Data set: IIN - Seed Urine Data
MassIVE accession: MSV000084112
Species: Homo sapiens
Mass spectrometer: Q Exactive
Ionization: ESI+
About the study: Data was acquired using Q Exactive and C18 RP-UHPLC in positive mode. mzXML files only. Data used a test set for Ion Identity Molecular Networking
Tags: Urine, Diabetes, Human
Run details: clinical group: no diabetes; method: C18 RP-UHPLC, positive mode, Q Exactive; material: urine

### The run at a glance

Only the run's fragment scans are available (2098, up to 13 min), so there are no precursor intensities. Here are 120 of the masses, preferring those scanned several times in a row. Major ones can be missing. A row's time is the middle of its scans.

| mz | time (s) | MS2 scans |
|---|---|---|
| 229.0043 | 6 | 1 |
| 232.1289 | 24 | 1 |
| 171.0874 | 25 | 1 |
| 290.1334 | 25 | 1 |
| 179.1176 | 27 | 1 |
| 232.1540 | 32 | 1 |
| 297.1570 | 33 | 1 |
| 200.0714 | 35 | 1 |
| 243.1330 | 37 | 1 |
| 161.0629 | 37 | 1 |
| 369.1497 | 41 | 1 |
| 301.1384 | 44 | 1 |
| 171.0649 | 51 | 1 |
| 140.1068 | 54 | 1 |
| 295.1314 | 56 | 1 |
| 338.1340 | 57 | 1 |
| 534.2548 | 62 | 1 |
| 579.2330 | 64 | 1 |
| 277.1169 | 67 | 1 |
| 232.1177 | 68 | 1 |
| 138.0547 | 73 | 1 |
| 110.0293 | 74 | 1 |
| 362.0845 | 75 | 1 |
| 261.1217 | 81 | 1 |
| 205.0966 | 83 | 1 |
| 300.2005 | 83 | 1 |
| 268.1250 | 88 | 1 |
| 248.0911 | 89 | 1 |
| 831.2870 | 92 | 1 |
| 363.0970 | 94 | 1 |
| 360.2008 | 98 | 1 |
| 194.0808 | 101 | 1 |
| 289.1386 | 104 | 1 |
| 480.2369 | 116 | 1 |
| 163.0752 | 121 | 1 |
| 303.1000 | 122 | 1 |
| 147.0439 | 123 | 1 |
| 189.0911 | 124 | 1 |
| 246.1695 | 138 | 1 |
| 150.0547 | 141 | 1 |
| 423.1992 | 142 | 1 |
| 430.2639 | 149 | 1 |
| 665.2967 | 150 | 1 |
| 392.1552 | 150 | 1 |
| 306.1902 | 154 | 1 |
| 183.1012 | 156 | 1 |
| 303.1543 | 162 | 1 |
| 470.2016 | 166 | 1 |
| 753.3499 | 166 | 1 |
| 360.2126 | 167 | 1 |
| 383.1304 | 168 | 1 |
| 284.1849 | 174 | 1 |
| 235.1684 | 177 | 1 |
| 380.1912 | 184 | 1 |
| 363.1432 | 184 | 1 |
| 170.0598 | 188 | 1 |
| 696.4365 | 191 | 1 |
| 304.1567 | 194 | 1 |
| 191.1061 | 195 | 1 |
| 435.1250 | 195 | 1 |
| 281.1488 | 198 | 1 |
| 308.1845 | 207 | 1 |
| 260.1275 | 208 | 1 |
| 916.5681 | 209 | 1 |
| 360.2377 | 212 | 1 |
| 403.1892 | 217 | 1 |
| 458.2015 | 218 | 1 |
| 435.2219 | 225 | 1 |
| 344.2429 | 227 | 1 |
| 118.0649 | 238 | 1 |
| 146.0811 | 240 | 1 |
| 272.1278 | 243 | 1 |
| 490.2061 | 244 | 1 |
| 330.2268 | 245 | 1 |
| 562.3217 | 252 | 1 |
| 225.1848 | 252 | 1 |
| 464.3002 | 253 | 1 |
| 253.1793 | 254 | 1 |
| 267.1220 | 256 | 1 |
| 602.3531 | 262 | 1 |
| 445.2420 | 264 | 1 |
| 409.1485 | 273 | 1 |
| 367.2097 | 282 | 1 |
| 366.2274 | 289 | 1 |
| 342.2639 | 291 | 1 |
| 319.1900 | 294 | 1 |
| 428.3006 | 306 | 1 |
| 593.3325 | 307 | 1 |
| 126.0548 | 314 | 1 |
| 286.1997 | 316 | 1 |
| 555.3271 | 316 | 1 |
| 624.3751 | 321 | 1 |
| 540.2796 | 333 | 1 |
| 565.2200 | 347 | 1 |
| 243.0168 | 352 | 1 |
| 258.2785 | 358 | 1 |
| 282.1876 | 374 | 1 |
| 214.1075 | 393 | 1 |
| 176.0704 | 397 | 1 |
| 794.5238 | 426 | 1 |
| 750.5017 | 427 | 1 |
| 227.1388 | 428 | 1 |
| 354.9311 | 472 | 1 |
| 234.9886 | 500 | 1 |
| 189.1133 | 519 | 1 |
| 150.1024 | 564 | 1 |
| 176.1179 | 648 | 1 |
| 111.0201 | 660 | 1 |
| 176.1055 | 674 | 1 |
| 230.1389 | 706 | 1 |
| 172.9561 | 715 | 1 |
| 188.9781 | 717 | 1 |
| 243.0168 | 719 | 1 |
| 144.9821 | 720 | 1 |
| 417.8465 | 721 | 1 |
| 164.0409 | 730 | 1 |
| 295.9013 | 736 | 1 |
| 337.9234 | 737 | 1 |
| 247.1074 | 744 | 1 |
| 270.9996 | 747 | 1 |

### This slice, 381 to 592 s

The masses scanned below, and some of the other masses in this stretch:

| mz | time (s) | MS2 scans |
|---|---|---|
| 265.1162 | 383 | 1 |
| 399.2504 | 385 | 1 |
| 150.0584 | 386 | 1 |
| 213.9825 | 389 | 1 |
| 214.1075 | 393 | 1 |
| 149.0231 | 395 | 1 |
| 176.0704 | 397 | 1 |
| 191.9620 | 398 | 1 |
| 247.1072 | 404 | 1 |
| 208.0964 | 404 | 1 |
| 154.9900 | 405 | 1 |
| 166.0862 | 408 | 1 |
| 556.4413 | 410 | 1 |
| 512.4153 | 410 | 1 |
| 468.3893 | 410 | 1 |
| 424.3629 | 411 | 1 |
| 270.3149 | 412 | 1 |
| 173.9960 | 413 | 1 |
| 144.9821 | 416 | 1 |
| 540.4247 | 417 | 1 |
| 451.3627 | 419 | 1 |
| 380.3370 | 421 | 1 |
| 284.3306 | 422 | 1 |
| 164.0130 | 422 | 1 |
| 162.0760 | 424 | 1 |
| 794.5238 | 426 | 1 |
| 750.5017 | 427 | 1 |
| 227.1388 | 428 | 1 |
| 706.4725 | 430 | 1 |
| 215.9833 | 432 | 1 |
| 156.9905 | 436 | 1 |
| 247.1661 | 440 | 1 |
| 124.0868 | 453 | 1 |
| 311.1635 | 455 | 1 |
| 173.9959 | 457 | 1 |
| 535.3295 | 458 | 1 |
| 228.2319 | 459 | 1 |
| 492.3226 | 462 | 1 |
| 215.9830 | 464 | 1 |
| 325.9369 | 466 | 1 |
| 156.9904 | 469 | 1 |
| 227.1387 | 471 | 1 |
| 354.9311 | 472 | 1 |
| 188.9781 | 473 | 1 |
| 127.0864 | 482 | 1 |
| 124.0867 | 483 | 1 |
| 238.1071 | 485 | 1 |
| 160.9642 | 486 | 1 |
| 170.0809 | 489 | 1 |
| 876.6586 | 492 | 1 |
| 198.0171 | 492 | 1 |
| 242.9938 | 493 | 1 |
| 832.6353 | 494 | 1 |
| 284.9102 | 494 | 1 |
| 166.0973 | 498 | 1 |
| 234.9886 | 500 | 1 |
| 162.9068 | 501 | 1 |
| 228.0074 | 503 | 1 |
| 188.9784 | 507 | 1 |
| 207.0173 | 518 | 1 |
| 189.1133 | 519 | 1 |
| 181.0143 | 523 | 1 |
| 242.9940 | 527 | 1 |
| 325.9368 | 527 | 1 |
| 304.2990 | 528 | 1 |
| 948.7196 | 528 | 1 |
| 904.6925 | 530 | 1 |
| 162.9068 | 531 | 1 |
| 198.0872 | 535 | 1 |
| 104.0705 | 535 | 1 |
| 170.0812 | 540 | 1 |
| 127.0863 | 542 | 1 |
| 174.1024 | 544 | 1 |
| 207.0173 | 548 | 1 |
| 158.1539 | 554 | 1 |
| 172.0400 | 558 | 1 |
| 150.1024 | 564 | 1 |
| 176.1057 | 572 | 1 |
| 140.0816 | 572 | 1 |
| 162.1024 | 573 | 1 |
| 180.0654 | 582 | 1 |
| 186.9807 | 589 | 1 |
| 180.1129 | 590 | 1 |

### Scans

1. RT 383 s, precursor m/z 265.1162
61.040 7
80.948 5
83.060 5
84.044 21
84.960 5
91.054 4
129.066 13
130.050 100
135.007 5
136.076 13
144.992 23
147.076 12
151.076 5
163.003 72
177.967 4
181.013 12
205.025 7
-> Best structure, with high confidence: Phenylacetylglutamine, NC(=O)CCC(NC(=O)Cc1ccccc1)C(=O)O (C13H16N2O4, [M+H]+). (p = 0.91). Class: Carboxylic acids and derivatives.
Peak formulas, by exact mass:
83.060 C4H7N2+
84.044 C4H6NO+
91.054 C7H7+ benzyl/tropylium
129.066 C5H9N2O2+
130.050 C5H8NO3+ (*C(CCC(N)=O)C(=O)O)
136.076 C8H10NO+ (*NC(=O)Cc1ccccc1)
147.076 C5H11N2O3+ (*NC(CCC(N)=O)C(=O)O)
151.076 C9H11O2+
Candidates for C13H16N2O4 [M+H]+, with the chance of each:
Phenylacetylglutamine, NC(=O)CCC(NC(=O)Cc1ccccc1)C(=O)O, p=91%
other, p=9%

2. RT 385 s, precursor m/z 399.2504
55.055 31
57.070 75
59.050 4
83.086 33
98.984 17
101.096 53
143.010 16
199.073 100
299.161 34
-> Best structure, with high confidence: Tri(butoxyethyl)phosphate, CCCCOCCOP(=O)(OCCOCCCC)OCCOCCCC (C18H39O7P, [M+H]+). (p = 0.97).
Peak formulas, by exact mass:
55.055 C4H7+
57.070 C4H9+ (*CCCC)
59.050 C3H7O+
83.086 C6H11+
98.984 H4O4P+
101.096 C6H13O+ (*CCOCCCC)
143.010 C2H8O5P+
199.073 C6H16O5P+
299.161 C12H28O6P+ (*OP(=O)(OCCOCCCC)OCCOCCCC)
Candidates for C18H39O7P [M+H]+, with the chance of each:
Tri(butoxyethyl)phosphate, CCCCOCCOP(=O)(OCCOCCCC)OCCOCCCC, p=97%
other, p=3%

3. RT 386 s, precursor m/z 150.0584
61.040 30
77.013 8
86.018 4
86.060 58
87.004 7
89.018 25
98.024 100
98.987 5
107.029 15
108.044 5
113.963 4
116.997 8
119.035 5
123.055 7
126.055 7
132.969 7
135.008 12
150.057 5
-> Fragments with one fitting formula: 86.060 C4H8NO+.

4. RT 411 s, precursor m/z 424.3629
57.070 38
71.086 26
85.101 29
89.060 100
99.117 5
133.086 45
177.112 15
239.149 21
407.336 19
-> [M+NH4]+ of C22H46O6; a weak lead is Laureth-5, CCCCCCCCCCCCOCCOCCOCCOCCOCCO or something close to it. (p = 0.55).
Peak formulas, by exact mass:
57.070 C4H9+
71.086 C5H11+
85.101 C6H13+
99.117 C7H15+
239.149 C10H23O6+
407.336 C22H47O6+

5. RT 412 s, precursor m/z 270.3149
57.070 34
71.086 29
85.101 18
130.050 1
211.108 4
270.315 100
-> Ion formula C18H40N+; adduct and structure open. (p = 1.00). Class: Organonitrogen compounds.
Peak formulas, by exact mass:
57.070 C4H9+
71.086 C5H11+
85.101 C6H13+
270.315 C18H40N+ precursor

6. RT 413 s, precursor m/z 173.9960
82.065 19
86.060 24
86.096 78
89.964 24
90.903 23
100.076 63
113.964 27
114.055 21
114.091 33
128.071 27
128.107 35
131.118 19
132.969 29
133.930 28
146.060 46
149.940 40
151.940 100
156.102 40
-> Unassigned.

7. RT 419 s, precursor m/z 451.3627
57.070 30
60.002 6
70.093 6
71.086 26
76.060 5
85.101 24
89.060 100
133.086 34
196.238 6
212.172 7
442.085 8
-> [M+H]+ of C24H50O7; a weak lead is Hexaethylene glycol monododecyl ether, CCCCCCCCCCCCOCCOCCOCCOCCOCCOCCO or something close to it. (p = 0.54).
Peak formulas, by exact mass:
57.070 C4H9+
71.086 C5H11+
85.101 C6H13+

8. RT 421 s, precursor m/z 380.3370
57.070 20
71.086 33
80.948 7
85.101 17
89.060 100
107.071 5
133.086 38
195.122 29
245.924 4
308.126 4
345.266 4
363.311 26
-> [M+NH4]+ of C20H42O5; probably 3,6,9,12-Tetraoxatetracosan-1-ol, CCCCCCCCCCCCOCCOCCOCCOCCO or a near isomer. (p = 0.79).
Peak formulas, by exact mass:
57.070 C4H9+
71.086 C5H11+
85.101 C6H13+
107.071 C4H11O3+
195.122 C8H19O5+
363.311 C20H43O5+

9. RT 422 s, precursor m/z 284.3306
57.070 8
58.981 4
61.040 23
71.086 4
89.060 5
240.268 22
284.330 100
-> Best ion formula, uncertain: C19H42N+. (p = 0.79).
Peak formulas, by exact mass:
57.070 C4H9+
71.086 C5H11+
240.268 C16H34N+
284.330 C19H42N+ precursor

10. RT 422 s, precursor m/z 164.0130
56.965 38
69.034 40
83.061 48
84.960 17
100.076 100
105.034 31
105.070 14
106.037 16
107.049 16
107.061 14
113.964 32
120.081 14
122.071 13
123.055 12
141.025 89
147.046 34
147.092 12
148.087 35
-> Fragments with one fitting formula: 69.034 C4H5O+.

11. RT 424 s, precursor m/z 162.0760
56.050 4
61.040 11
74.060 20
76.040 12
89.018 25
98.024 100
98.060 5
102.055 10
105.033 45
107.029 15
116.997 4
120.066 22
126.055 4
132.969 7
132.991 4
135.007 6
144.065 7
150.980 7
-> Ion C6H12NO4+, likely [M+H]+ of C6H11NO4; structure open. (p = 0.97).
Peak formulas, by exact mass:
56.050 C3H6N+
74.060 C3H8NO+
76.040 C2H6NO2+
98.024 C4H4NO2+
98.060 C5H8NO+
102.055 C4H8NO2+
120.066 C4H10NO3+
126.055 C6H8NO2+
144.065 C6H10NO3+
Candidates for C6H11NO4 [M+H]+, with the chance of each:
N-acetyl-threonine, CC(=O)NC(C(=O)O)C(C)O, p=6%
3-hydroxybutyroyl glycine, CC(O)CC(=O)NCC(=O)O, p=4%
other, p=90%

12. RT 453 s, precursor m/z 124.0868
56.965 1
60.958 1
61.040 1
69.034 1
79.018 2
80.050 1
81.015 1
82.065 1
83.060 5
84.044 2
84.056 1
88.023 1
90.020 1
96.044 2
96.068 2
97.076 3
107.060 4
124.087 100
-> Ion formula C6H10N3+; adduct and structure open. (p = 1.00).
Peak formulas, by exact mass:
80.050 C5H6N+
82.065 C5H8N+
83.060 C4H7N2+
84.056 C3H6N3+
97.076 C5H9N2+
107.060 C6H7N2+
124.087 C6H10N3+ precursor

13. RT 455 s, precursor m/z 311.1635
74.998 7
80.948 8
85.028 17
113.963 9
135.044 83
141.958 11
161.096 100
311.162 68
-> [M+H]+ of C20H22O3; best candidate, uncertain: Avobenzone, COc1ccc(C(=O)CC(=O)c2ccc(C(C)(C)C)cc2)cc1. (p = 0.69).
Peak formulas, by exact mass:
85.028 C4H5O2+
135.044 C8H7O2+
161.096 C11H13O+
311.162 C20H23O3+ precursor
Candidates for C20H22O3 [M+H]+, with the chance of each:
Avobenzone, COc1ccc(C(=O)CC(=O)c2ccc(C(C)(C)C)cc2)cc1, p=69%
1-(3-tert-butylphenyl)-3-(4-methoxyphenyl)propane-1,3-dione, COc1ccc(C(=O)CC(=O)c2cccc(C(C)(C)C)c2)cc1, p=4%
other, p=27%

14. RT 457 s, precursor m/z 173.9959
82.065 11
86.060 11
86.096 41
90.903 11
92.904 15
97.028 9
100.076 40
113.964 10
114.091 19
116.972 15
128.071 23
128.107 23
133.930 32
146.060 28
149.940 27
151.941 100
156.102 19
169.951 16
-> Fragments with one fitting formula: 97.028 C5H5O2+.

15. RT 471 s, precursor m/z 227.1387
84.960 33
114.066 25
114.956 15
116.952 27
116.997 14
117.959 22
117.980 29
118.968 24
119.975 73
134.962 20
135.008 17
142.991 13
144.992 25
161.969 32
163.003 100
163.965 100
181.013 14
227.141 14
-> Best ion formula, uncertain: C11H19N2O3+. This spectrum alone may not be enough to confirm it. Much of the strong signal is not assigned to this ion.

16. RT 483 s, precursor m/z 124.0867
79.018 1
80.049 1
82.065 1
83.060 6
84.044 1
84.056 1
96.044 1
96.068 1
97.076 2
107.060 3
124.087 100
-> Ion formula C6H10N3+; adduct and structure open. (p = 1.00).
Peak formulas, by exact mass:
80.049 C5H6N+
82.065 C5H8N+
83.060 C4H7N2+
84.056 C3H6N3+
97.076 C5H9N2+
107.060 C6H7N2+
124.087 C6H10N3+ precursor

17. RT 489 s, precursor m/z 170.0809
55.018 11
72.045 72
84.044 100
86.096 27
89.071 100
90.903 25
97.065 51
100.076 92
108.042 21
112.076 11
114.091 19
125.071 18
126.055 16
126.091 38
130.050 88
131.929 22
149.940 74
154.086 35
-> Ion formula C8H12NO3+; adduct and structure open. This scan alone may not settle the call. (p = 0.98).
Peak formulas, by exact mass:
55.018 C3H3O+
72.045 C3H6NO+
84.044 C4H6NO+
86.096 C5H12N+
97.065 C6H9O+
100.076 C5H10NO+
112.076 C6H10NO+
114.091 C6H12NO+
126.055 C6H8NO2+
126.091 C7H12NO+
130.050 C5H8NO3+

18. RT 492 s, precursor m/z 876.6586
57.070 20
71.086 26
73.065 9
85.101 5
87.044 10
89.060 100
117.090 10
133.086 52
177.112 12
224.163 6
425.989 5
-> [M+NH4]+ of C44H90O15; a weak lead is CCCCCCCCCCCCCCCCOCCOCCOCCOCCOCCOCCOCCOCCOCCOCCOCCOCCOCCOCCO or something close to it. (p = 0.59).
Peak formulas, by exact mass:
57.070 C4H9+
71.086 C5H11+
73.065 C4H9O+
85.101 C6H13+
87.044 C4H7O2+
89.060 C4H9O2+
117.090 C6H13O2+
133.086 C6H13O3+
177.112 C8H17O4+
224.163 C13H22NO2+

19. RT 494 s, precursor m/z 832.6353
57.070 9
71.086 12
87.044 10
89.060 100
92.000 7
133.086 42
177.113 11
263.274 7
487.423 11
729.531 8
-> Ion C42H90NO14+, likely [M+NH4]+ of C42H86O14; structure open. (p = 0.83).
Peak formulas, by exact mass:
57.070 C4H9+
71.086 C5H11+
87.044 C4H7O2+
89.060 C4H9O2+
133.086 C6H13O3+
263.274 C19H35+
Candidates for C42H86O14 [M+NH4]+, with the chance of each:
CCCCCCCCCCCCCCCCOCCOCCOCCOCCOCCOCCOCCOCCOCCOCCOCCOCCOCCO, p=46%
other, p=54%

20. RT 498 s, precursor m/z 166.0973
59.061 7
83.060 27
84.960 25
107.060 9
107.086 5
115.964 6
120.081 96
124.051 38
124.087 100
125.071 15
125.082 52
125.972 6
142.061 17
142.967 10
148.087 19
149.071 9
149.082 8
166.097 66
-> Ion formula C8H12N3O+; adduct and structure open. (p = 0.96).
Peak formulas, by exact mass:
59.061 C2H7N2+
83.060 C4H7N2+
107.060 C6H7N2+
124.051 C5H6N3O+
124.087 C6H10N3+
125.071 C6H9N2O+
148.087 C8H10N3+
149.071 C8H9N2O+
166.097 C8H12N3O+ precursor

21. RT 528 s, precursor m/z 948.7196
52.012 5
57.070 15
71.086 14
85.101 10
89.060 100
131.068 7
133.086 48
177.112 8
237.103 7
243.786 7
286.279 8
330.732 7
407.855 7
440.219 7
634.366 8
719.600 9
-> Ion C48H102NO16+, likely [M+NH4]+ of C48H98O16; structure open. (p = 0.76). Class: Organooxygen compounds.
Peak formulas, by exact mass:
57.070 C4H9+
71.086 C5H11+
85.101 C6H13+
89.060 C4H9O2+
133.086 C6H13O3+
177.112 C8H17O4+
Candidates for C48H98O16 [M+NH4]+, with the chance of each:
CCCCCCCCCCCCCCCCCCOCCOCCOCCOCCOCCOCCOCCOCCOCCOCCOCCOCCOCCOCCOCCO, p=48%
other, p=52%

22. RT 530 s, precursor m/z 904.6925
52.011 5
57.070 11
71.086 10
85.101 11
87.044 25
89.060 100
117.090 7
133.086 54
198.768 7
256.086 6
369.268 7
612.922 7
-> Ion C46H98NO15+, likely [M+NH4]+ of C46H94O15; structure open. (p = 0.91). Class: Organooxygen compounds.
Peak formulas, by exact mass:
57.070 C4H9+
71.086 C5H11+
85.101 C6H13+
87.044 C4H7O2+
89.060 C4H9O2+
117.090 C6H13O2+
133.086 C6H13O3+
Candidates for C46H94O15 [M+NH4]+, with the chance of each:
CCCCCCCCCCCCCCCCCCOCCOCCOCCOCCOCCOCCOCCOCCOCCOCCOCCOCCOCCOCCO, p=49%
other, p=51%

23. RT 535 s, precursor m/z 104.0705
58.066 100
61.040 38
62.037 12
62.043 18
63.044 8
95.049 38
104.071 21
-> Ion C4H10NO2+, likely [M+H]+ of C4H9NO2; structure open. (p = 0.99).
Peak formulas, by exact mass:
58.066 C3H8N+
104.071 C4H10NO2+ precursor
Candidates for C4H9NO2 [M+H]+, with the chance of each:
2-aminobutyric acid, CCC(N)C(=O)O, p=43%
Dimethylglycine, CN(C)CC(=O)O, p=8%
other, p=49%

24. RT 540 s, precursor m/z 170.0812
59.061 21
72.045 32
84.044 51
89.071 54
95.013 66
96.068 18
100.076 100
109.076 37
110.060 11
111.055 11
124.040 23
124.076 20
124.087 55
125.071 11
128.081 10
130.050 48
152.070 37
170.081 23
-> Ion formula C8H12NO3+; adduct and structure open. (p = 1.00).
Peak formulas, by exact mass:
72.045 C3H6NO+
84.044 C4H6NO+
95.013 C5H3O2+
100.076 C5H10NO+
110.060 C6H8NO+
124.040 C6H6NO2+
124.076 C7H10NO+
130.050 C5H8NO3+
152.070 C8H10NO2+
170.081 C8H12NO3+ precursor

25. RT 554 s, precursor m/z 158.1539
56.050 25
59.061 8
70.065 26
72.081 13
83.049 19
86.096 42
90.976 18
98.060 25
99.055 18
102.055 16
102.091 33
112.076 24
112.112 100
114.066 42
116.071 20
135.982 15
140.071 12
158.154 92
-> Ion C9H20NO+, likely [M+H]+ of C9H19NO; structure open. (p = 0.91).
Peak formulas, by exact mass:
56.050 C3H6N+
70.065 C4H8N+
72.081 C4H10N+
83.049 C5H7O+
86.096 C5H12N+
102.091 C5H12NO+
112.112 C7H14N+
158.154 C9H20NO+ precursor

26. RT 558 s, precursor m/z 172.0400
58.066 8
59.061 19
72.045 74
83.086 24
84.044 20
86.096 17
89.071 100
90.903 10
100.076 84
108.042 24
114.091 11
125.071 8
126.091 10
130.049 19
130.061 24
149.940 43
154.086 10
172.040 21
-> Fragments with one fitting formula: 125.071 C6H9N2O+.

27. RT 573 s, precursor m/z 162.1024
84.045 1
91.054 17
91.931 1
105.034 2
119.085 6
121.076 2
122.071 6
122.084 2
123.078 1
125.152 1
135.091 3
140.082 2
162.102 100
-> Ion formula C9H12N3+; adduct and structure open. (p = 0.98).
Peak formulas, by exact mass:
91.054 C7H7+
121.076 C7H9N2+
122.071 C6H8N3+
135.091 C8H11N2+
162.102 C9H12N3+ precursor

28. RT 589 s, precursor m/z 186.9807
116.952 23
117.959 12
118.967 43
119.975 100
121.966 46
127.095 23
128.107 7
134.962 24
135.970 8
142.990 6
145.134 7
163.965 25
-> Likely inorganic or metal-containing ion. (p = 0.80)

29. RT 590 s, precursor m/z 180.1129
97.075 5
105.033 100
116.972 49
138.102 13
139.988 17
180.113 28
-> Ion C9H14N3O+, likely [M+H]+ of C9H13N3O; structure open. (p = 0.84).
Peak formulas, by exact mass:
97.075 C5H9N2+
105.033 C7H5O+
138.102 C7H12N3+
180.113 C9H14N3O+ precursor

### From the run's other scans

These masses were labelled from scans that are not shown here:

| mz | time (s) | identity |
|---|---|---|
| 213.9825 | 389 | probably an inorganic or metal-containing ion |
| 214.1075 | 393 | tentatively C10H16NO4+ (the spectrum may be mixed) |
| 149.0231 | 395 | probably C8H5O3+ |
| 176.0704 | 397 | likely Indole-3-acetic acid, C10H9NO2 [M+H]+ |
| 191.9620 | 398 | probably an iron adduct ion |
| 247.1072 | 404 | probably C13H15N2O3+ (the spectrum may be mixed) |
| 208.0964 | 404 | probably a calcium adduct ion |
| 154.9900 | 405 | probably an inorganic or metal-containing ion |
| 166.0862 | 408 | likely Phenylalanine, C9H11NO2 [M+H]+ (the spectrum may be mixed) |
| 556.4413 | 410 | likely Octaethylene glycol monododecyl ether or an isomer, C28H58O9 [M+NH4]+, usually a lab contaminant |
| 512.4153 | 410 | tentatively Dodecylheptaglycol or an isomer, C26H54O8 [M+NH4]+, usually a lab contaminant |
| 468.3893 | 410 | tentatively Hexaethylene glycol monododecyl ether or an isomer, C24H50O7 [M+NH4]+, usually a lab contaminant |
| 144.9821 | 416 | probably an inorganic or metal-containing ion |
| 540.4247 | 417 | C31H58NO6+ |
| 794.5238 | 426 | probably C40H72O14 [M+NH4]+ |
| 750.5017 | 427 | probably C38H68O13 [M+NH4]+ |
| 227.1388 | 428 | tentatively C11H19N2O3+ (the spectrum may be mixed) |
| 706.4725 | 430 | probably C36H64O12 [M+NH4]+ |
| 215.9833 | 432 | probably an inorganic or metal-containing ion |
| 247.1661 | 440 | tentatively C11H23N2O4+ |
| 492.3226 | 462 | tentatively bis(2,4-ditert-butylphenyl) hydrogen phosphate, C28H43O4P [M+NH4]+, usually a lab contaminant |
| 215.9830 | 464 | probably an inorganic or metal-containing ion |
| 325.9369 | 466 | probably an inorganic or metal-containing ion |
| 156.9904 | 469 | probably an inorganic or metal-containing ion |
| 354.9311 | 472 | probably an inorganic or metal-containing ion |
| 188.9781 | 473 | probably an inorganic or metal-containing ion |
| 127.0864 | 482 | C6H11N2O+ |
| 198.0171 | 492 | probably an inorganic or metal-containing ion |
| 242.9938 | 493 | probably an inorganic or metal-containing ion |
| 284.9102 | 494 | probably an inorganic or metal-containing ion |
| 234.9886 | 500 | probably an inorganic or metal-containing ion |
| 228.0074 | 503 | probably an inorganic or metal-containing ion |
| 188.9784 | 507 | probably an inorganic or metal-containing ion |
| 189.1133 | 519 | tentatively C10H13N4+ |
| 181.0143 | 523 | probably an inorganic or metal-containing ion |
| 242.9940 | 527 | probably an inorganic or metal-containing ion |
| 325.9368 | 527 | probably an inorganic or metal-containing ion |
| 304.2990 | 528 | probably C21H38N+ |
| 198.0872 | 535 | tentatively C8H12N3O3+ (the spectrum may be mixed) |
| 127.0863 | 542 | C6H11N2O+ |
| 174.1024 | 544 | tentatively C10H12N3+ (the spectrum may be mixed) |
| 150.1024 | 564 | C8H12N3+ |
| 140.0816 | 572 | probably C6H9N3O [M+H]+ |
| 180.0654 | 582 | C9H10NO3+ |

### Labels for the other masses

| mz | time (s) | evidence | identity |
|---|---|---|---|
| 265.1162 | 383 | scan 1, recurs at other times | Phenylacetylglutamine, C13H16N2O4 [M+H]+ (perhaps background, or a peak's tail) |
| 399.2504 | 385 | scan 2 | Tri(butoxyethyl)phosphate, C18H39O7P [M+H]+, usually a lab contaminant |
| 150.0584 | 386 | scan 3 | not assigned |
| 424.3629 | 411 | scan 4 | tentatively Laureth-5 or an isomer, C22H46O6 [M+NH4]+, usually a lab contaminant |
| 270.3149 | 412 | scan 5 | C18H40N+ |
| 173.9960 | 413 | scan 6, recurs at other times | not assigned (perhaps background, or a peak's tail) |
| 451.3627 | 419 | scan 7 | tentatively Hexaethylene glycol monododecyl ether or an isomer, C24H50O7 [M+H]+, usually a lab contaminant |
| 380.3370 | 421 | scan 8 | likely 3,6,9,12-Tetraoxatetracosan-1-ol or an isomer, C20H42O5 [M+NH4]+, usually a lab contaminant |
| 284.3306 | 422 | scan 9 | tentatively C19H42N+ |
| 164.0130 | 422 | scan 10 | not assigned |
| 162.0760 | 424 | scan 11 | probably C6H11NO4 [M+H]+ |
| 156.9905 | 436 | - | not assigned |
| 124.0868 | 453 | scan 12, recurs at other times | C6H10N3+ (perhaps background, or a peak's tail) |
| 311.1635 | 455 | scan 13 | tentatively Avobenzone, C20H22O3 [M+H]+ |
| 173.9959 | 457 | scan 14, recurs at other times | not assigned (perhaps background, or a peak's tail) |
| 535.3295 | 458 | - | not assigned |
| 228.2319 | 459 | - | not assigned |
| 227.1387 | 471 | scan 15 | tentatively C11H19N2O3+ (the spectrum may be mixed) |
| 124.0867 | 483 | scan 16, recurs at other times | C6H10N3+ (perhaps background, or a peak's tail) |
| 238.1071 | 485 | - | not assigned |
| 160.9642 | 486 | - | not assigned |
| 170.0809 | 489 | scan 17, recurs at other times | probably C8H12NO3+ (perhaps background, or a peak's tail) |
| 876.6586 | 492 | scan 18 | tentatively CCCCCCCCCCCCCCCCOCCOCCOCCOCCOCCOCCOCCOCCOCCOCCOCCOCCOCCOCCO or an isomer, C44H90O15 [M+NH4]+, usually a lab contaminant |
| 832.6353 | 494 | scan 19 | probably C42H86O14 [M+NH4]+ |
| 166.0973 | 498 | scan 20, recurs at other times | C8H12N3O+ (perhaps background, or a peak's tail) |
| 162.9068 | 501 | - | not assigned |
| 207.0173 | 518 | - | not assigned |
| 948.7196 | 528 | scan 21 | probably C48H98O16 [M+NH4]+ |
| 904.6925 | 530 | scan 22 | probably C46H94O15 [M+NH4]+ |
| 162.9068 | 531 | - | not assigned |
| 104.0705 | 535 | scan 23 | probably C4H9NO2 [M+H]+ |
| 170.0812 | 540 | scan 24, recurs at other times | C8H12NO3+ (perhaps background, or a peak's tail) |
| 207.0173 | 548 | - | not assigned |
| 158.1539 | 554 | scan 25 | probably C9H19NO [M+H]+ |
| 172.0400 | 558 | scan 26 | not assigned |
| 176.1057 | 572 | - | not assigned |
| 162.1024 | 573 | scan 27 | C9H12N3+ |
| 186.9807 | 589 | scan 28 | probably an inorganic or metal-containing ion |
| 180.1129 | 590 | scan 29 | probably C9H13N3O [M+H]+ |